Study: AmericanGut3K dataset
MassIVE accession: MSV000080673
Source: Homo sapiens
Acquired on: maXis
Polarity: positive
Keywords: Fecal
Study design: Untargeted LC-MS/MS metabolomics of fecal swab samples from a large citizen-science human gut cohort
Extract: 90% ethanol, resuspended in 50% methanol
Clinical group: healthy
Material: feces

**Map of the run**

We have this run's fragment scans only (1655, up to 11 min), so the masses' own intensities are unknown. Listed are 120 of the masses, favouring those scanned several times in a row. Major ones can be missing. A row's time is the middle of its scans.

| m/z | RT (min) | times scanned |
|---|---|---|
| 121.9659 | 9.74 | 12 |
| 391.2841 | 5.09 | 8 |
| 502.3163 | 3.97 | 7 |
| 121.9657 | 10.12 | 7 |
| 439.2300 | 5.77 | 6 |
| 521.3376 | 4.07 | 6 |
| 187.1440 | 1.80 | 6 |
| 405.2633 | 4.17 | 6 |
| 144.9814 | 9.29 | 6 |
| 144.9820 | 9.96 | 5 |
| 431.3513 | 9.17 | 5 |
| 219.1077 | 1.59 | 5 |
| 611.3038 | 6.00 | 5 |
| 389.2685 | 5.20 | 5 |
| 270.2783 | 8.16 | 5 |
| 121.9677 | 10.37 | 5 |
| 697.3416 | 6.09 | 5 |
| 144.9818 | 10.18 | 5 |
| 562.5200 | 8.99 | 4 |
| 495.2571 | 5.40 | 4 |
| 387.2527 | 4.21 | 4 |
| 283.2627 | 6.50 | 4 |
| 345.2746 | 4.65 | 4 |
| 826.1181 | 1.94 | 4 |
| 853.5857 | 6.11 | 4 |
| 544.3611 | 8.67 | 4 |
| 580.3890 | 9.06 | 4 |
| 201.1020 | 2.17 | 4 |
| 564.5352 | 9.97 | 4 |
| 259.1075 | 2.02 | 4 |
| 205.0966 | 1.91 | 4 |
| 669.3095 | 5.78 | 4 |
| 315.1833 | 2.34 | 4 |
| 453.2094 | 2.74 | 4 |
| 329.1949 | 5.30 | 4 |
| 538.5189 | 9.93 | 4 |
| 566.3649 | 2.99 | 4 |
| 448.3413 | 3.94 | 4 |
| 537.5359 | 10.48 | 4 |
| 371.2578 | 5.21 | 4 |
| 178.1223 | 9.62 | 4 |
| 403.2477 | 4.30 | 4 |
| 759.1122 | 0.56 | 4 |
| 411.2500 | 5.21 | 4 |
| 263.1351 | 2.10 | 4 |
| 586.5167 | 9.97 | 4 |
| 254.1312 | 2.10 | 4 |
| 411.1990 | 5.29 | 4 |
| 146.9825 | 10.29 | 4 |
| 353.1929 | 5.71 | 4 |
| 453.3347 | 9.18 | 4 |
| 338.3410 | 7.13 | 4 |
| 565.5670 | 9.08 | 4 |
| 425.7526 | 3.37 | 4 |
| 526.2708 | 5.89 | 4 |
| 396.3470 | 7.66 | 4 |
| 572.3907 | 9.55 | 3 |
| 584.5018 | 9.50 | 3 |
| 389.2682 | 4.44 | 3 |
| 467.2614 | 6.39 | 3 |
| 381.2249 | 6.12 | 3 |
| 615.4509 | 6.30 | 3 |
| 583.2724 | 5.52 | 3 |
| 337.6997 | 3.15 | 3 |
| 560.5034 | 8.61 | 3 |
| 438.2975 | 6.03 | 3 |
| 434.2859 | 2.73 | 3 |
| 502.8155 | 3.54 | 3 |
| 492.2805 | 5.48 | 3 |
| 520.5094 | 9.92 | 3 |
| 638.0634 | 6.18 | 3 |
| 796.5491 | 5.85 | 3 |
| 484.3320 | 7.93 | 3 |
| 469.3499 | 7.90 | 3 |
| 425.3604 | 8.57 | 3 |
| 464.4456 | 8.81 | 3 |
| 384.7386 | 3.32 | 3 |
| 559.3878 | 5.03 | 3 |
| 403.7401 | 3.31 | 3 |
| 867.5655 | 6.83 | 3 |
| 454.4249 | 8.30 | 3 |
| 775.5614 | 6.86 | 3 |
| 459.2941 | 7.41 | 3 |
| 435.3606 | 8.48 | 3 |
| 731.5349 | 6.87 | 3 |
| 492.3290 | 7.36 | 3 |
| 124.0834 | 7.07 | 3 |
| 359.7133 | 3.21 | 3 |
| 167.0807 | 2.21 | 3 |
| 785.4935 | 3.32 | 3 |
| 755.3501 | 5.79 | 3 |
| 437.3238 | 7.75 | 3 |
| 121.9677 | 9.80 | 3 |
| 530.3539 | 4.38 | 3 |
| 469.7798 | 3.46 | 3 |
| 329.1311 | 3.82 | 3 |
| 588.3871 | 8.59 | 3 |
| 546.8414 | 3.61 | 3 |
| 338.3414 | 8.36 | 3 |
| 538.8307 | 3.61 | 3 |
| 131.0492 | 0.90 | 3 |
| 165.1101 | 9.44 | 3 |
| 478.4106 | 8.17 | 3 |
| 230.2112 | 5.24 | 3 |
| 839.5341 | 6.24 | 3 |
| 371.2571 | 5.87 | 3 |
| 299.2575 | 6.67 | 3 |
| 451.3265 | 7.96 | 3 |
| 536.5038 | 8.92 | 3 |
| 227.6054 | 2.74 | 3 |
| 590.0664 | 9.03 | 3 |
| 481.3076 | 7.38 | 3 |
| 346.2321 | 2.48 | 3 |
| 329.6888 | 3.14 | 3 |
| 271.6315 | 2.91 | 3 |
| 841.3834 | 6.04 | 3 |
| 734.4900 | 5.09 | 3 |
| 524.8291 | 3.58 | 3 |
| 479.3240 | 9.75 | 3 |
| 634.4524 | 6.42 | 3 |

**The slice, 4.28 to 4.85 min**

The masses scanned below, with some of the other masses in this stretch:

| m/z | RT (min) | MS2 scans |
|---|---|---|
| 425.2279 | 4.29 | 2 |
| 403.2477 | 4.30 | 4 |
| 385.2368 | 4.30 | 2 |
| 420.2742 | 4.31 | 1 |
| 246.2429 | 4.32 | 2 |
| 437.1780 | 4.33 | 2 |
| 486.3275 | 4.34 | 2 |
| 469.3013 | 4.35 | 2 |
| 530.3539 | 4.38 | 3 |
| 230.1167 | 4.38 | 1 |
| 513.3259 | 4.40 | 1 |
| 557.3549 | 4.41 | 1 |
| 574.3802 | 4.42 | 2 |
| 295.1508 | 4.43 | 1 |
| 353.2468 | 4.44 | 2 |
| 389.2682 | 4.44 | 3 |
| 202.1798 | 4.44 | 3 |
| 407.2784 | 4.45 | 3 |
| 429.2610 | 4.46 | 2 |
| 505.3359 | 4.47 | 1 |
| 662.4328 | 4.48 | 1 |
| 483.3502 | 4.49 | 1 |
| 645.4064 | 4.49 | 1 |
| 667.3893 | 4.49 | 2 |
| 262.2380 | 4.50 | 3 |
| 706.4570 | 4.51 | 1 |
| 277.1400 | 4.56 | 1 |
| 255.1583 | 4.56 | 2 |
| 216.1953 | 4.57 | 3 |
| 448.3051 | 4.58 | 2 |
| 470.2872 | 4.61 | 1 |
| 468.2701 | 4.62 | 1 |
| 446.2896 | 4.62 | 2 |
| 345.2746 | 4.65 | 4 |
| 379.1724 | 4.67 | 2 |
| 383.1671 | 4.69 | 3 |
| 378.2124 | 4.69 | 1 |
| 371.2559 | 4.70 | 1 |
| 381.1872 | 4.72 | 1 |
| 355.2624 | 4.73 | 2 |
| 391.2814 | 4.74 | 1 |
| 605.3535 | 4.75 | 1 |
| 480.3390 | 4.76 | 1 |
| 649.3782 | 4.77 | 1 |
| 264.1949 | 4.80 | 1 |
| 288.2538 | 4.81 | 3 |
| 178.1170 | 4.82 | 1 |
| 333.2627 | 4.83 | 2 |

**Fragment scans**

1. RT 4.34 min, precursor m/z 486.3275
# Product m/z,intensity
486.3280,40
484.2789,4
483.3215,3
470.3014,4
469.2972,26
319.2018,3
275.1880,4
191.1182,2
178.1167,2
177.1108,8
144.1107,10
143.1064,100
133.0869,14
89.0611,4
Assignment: Best ion formula, uncertain: C22H48NO10+. This ion alone may not settle the call. Confidence 0.67.
Peaks: 133.0869 C6H13O3+; 143.1064 C8H15O2+; 486.3280 precursor

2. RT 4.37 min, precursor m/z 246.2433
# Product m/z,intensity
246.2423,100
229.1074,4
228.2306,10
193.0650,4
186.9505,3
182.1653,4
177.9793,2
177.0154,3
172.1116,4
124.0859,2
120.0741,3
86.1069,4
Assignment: Ion formula C14H32NO2+; adduct and structure open. A better scan would help confirm this.

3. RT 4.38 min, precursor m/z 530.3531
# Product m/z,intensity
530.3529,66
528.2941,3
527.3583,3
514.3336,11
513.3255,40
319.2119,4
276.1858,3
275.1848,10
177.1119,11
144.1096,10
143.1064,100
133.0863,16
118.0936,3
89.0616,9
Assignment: Ion C24H52NO11+, likely [M+NH4]+ of C24H48O11; structure open. Confidence 0.92. Likely class: Fatty Acyls. A better scan would help confirm this.
Structure candidates for C24H48O11 [M+NH4]+, most likely first: CCCCCC(=O)OCCOCCOCCOCCOCCOCCOCCOCCOCCO (39%); CCC(C)CC(=O)OCCOCCOCCOCCOCCOCCOCCOCCOCCO (in silico) (6%); other (55%)
Peaks: 133.0863 C6H13O3+; 143.1064 C8H15O2+; 177.1119 C8H17O4+; 275.1848 C14H27O5+; 530.3529 precursor

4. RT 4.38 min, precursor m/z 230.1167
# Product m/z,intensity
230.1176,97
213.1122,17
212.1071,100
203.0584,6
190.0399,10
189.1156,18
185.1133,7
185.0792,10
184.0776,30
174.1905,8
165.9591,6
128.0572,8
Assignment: Best ion formula, uncertain: C14H16NO2+. Confidence 0.71.
Structure candidates for C14H15NO2 [M+H]+, most likely first: OC12Oc3ccccc3C=C1N1CCC2CC1 (9%); 8a-hydroxy-2-phenyl-5,6,7,8-tetrahydroindolizin-3-one, O=C1C(c2ccccc2)=CC2(O)CCCCN12 (3%); other (88%)
Peaks: 189.1156 C12H15NO+•; 212.1071 C14H14NO+; 230.1176 precursor

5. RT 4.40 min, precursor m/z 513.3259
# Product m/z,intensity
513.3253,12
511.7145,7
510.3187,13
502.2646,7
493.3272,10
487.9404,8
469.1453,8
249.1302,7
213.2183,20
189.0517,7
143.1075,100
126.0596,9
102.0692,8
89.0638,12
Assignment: Elutes with scan 3, and together they fit one molecule, C24H48O11, as [M+NH4]+ there and [M+H]+ here. The ion is then C24H49O11+.
Peaks: 143.1075 C8H15O2+; 513.3253 precursor

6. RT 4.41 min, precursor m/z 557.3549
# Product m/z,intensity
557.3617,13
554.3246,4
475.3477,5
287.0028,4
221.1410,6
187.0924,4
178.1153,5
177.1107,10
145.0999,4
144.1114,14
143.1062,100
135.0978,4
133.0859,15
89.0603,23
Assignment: Best ion formula, uncertain: C26H53O12+. A better scan would help confirm this. Confidence 0.87.
Peaks: 89.0603 C4H9O2+; 133.0859 C6H13O3+; 143.1062 C8H15O2+

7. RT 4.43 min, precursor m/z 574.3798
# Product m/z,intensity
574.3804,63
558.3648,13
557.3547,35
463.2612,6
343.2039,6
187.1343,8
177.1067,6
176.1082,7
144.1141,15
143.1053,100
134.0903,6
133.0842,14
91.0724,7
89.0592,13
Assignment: Ion formula C26H56NO12+; adduct and structure open. A better scan would help confirm this.

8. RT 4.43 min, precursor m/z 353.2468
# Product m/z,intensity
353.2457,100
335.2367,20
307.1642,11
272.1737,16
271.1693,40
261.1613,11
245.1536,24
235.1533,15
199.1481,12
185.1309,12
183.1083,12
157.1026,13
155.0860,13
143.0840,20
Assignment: Mass differences fit H2O to 335.2367. Tentative formulas, best first: C24H33O2+ 0.80. If C24H33O2+: peaks explained: 335.2367 C24H31O+, 271.1693 C18H23O2+, 245.1536 C16H21O2+, 199.1481 C15H19+, 157.1026 C12H13+, 155.0860 C12H11+. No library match.

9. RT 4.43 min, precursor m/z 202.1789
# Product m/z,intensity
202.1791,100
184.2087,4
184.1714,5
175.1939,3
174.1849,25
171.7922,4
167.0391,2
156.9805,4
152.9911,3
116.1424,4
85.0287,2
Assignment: Mass differences fit CO to 174.1849. No formula scored well. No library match.

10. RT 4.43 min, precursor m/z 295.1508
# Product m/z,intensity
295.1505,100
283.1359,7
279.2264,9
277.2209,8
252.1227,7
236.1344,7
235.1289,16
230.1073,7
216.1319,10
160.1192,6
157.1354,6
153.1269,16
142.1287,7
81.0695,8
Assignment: By mass alone: 81.0695 C6H9+. No formula scored well. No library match.

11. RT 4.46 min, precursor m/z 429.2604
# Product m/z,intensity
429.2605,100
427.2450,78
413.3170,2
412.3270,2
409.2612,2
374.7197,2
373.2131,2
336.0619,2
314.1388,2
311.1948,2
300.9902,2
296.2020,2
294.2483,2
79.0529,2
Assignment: Best ion formula, uncertain: C24H38NaO5+.

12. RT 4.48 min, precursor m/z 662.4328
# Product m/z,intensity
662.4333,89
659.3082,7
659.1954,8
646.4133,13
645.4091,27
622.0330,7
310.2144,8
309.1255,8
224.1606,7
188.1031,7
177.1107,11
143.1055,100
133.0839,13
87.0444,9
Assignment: Best ion formula, uncertain: C30H64NO14+.

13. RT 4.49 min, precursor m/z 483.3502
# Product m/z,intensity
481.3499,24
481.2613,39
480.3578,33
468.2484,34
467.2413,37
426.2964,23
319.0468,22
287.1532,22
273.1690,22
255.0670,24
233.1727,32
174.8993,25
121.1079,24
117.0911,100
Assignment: By mass alone: 117.0911 C6H13O2+. No formula scored well. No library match.

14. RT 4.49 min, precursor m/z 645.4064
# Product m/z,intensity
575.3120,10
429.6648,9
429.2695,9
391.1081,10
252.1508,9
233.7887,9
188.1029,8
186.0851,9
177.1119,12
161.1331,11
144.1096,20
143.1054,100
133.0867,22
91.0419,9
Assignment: Ion formula C30H61O14+; adduct and structure open. A better scan would help confirm this.

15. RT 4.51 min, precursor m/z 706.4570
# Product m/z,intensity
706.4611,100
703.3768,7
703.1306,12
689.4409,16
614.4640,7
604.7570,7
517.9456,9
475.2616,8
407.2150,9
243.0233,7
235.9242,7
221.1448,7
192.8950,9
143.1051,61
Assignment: Best ion formula, uncertain: C32H68NO15+. A better scan would help confirm this.

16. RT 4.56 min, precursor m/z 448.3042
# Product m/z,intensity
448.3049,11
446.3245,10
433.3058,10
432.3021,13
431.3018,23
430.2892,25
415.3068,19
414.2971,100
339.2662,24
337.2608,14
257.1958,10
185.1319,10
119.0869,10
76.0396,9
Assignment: Best ion formula, uncertain: C26H42NO5+.

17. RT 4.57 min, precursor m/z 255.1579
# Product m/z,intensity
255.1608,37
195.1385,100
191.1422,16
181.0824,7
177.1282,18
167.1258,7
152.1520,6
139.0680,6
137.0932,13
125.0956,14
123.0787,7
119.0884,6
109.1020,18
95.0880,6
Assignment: Ion C14H23O4+, likely [M+H]+ of C14H22O4; structure open. A better scan would help confirm this. Confidence 0.83.
Peaks: 109.1020 C8H13+; 125.0956 C8H13O+; 177.1282 C12H17O+; 195.1385 C12H19O2+; 255.1608 precursor

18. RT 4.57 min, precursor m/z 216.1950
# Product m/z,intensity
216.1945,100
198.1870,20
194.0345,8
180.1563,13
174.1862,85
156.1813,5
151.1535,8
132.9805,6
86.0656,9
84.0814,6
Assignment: Mass differences fit C2H2O to 174.1862. Tentative formulas, best first: C12H26NO2+ 0.83. Top candidate: [M+H]+ of C12H25NO2. If C12H26NO2+: fragments: 174.1862 C10H24NO+, 84.0814 C5H10N+. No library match.

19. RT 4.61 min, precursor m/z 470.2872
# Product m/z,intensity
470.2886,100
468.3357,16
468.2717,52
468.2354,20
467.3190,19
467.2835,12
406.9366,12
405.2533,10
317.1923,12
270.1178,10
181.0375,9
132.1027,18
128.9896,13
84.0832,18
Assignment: Best ion formula, uncertain: C26H41NNaO5+. A better scan would help confirm this.

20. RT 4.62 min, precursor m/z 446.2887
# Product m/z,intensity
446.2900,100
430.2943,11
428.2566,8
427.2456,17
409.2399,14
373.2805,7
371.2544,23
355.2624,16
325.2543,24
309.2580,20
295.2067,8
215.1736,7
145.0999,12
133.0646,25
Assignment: Ion formula C26H40NO5+; adduct and structure open. A better scan would help confirm this.

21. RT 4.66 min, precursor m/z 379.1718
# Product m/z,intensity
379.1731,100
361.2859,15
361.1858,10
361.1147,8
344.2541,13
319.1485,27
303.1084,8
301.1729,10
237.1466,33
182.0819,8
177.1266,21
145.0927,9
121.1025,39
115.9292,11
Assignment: Best ion formula, uncertain: C18H28NaO7+. A better scan would help confirm this.

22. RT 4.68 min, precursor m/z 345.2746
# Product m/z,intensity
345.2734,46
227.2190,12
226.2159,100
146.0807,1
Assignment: Best ion formula, uncertain: C18H37N2O4+. A better scan would help confirm this.

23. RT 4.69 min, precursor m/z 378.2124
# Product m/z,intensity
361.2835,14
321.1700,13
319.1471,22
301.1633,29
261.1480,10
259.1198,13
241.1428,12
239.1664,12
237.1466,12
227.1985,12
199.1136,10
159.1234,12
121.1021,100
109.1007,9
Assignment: Ion formula C17H32NO8+; adduct and structure open. A better scan would help confirm this.

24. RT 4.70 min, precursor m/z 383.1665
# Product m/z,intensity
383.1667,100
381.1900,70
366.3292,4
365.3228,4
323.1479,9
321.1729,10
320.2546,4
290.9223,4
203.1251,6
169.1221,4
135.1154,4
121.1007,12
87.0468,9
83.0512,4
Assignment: Best ion formula, uncertain: C17H28NaO8+. A better scan would help confirm this.

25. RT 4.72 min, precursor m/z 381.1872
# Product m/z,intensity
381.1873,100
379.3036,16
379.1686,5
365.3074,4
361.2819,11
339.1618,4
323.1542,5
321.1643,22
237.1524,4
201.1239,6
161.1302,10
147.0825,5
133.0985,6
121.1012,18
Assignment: Best ion formula, uncertain: C18H30NaO7+. A better scan would help confirm this.

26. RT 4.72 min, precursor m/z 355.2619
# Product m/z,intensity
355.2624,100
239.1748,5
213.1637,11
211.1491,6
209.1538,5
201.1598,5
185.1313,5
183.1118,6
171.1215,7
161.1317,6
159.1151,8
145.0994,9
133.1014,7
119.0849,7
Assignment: Best ion formula, uncertain: C24H35O2+.

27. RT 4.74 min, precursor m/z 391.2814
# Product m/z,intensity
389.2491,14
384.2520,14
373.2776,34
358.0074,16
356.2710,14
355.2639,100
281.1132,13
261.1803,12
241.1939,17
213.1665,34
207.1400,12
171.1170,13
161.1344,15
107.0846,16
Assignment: Best ion formula, uncertain: C22H40NaO4+. A better scan would help confirm this.

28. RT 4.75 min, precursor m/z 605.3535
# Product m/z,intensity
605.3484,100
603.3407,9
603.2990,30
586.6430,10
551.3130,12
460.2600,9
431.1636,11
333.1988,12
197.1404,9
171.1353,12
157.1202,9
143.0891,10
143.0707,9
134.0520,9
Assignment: By mass alone: 143.0707 C7H11O3+. No formula scored well. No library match.

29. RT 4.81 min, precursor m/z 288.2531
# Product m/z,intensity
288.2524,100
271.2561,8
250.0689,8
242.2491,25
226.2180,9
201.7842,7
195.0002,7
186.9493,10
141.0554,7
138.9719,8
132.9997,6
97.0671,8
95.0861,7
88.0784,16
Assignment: Ion formula C16H34NO3+; adduct and structure open.

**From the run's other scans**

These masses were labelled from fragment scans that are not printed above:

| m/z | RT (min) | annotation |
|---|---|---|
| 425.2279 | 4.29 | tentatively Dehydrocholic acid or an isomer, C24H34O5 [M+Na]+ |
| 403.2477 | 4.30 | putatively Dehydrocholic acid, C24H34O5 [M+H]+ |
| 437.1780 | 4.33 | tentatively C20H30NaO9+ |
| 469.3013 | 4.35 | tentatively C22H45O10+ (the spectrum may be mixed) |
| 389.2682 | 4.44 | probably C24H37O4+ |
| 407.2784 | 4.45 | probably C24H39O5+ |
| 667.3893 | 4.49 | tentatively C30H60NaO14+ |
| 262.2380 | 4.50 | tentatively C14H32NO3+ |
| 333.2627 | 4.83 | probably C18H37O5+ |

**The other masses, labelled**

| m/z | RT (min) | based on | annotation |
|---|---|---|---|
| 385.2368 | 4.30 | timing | probably [M+H-H2O]+ of the molecule that gives 403.2477 (putatively Dehydrocholic acid) |
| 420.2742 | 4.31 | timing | probably [M+NH4]+ of the molecule that gives 403.2477 (putatively Dehydrocholic acid) |
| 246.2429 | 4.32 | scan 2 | probably C14H32NO2+ |
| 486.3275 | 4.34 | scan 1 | tentatively C22H48NO10+ |
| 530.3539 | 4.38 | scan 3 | probably C24H48O11 [M+NH4]+ |
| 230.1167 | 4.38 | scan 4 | tentatively C14H16NO2+ |
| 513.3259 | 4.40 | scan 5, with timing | probably [M+H]+ of the molecule that gives 530.3539 (C24H48O11) |
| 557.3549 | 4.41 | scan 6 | tentatively C26H53O12+ |
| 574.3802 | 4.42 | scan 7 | probably C26H56NO12+ |
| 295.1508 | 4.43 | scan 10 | unlabelled |
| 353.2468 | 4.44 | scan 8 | unlabelled |
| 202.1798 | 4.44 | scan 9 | unlabelled |
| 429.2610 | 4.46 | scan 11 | tentatively C24H38NaO5+ |
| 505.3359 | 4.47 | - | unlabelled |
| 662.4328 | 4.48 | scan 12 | tentatively C30H64NO14+ |
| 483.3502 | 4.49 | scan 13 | unlabelled |
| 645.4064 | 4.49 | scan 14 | probably C30H61O14+ |
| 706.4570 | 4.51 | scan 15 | tentatively C32H68NO15+ |
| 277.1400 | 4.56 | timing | probably [M+Na]+ of the molecule that gives 255.1583 (C14H22O4) |
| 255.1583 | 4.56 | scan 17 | probably C14H22O4 [M+H]+ |
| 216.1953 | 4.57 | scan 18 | unlabelled |
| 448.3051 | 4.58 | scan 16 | tentatively C26H42NO5+ |
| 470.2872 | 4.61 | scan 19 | tentatively C26H41NNaO5+ |
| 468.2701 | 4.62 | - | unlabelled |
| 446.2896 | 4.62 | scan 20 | probably C26H40NO5+ |
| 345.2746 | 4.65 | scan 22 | tentatively C18H37N2O4+ |
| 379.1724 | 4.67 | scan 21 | tentatively C18H28NaO7+ |
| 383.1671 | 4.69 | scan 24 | tentatively C17H28NaO8+ |
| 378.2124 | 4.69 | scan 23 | probably C17H32NO8+ |
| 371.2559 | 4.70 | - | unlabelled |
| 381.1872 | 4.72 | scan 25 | tentatively C18H30NaO7+ |
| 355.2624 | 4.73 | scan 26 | tentatively C24H35O2+ |
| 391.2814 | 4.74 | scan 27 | tentatively C22H40NaO4+ |
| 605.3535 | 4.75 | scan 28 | unlabelled |
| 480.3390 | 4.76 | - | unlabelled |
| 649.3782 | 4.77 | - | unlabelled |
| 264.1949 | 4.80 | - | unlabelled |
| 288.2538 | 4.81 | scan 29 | probably C16H34NO3+ |
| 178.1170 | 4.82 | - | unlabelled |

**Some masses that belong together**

- At 4.30 min, 3 masses probably come from one molecule, putatively Dehydrocholic acid (C24H34O5): 403.2477 [M+H]+, 420.2742 [M+NH4]+ and 385.2368 [M+H-H2O]+.
- At 4.38 min, 2 masses probably come from one molecule, C24H48O11: 530.3539 [M+NH4]+ and 513.3259 [M+H]+.
- At 4.56 min, 2 masses probably come from one molecule, C14H22O4: 255.1583 [M+H]+ and 277.1400 [M+Na]+.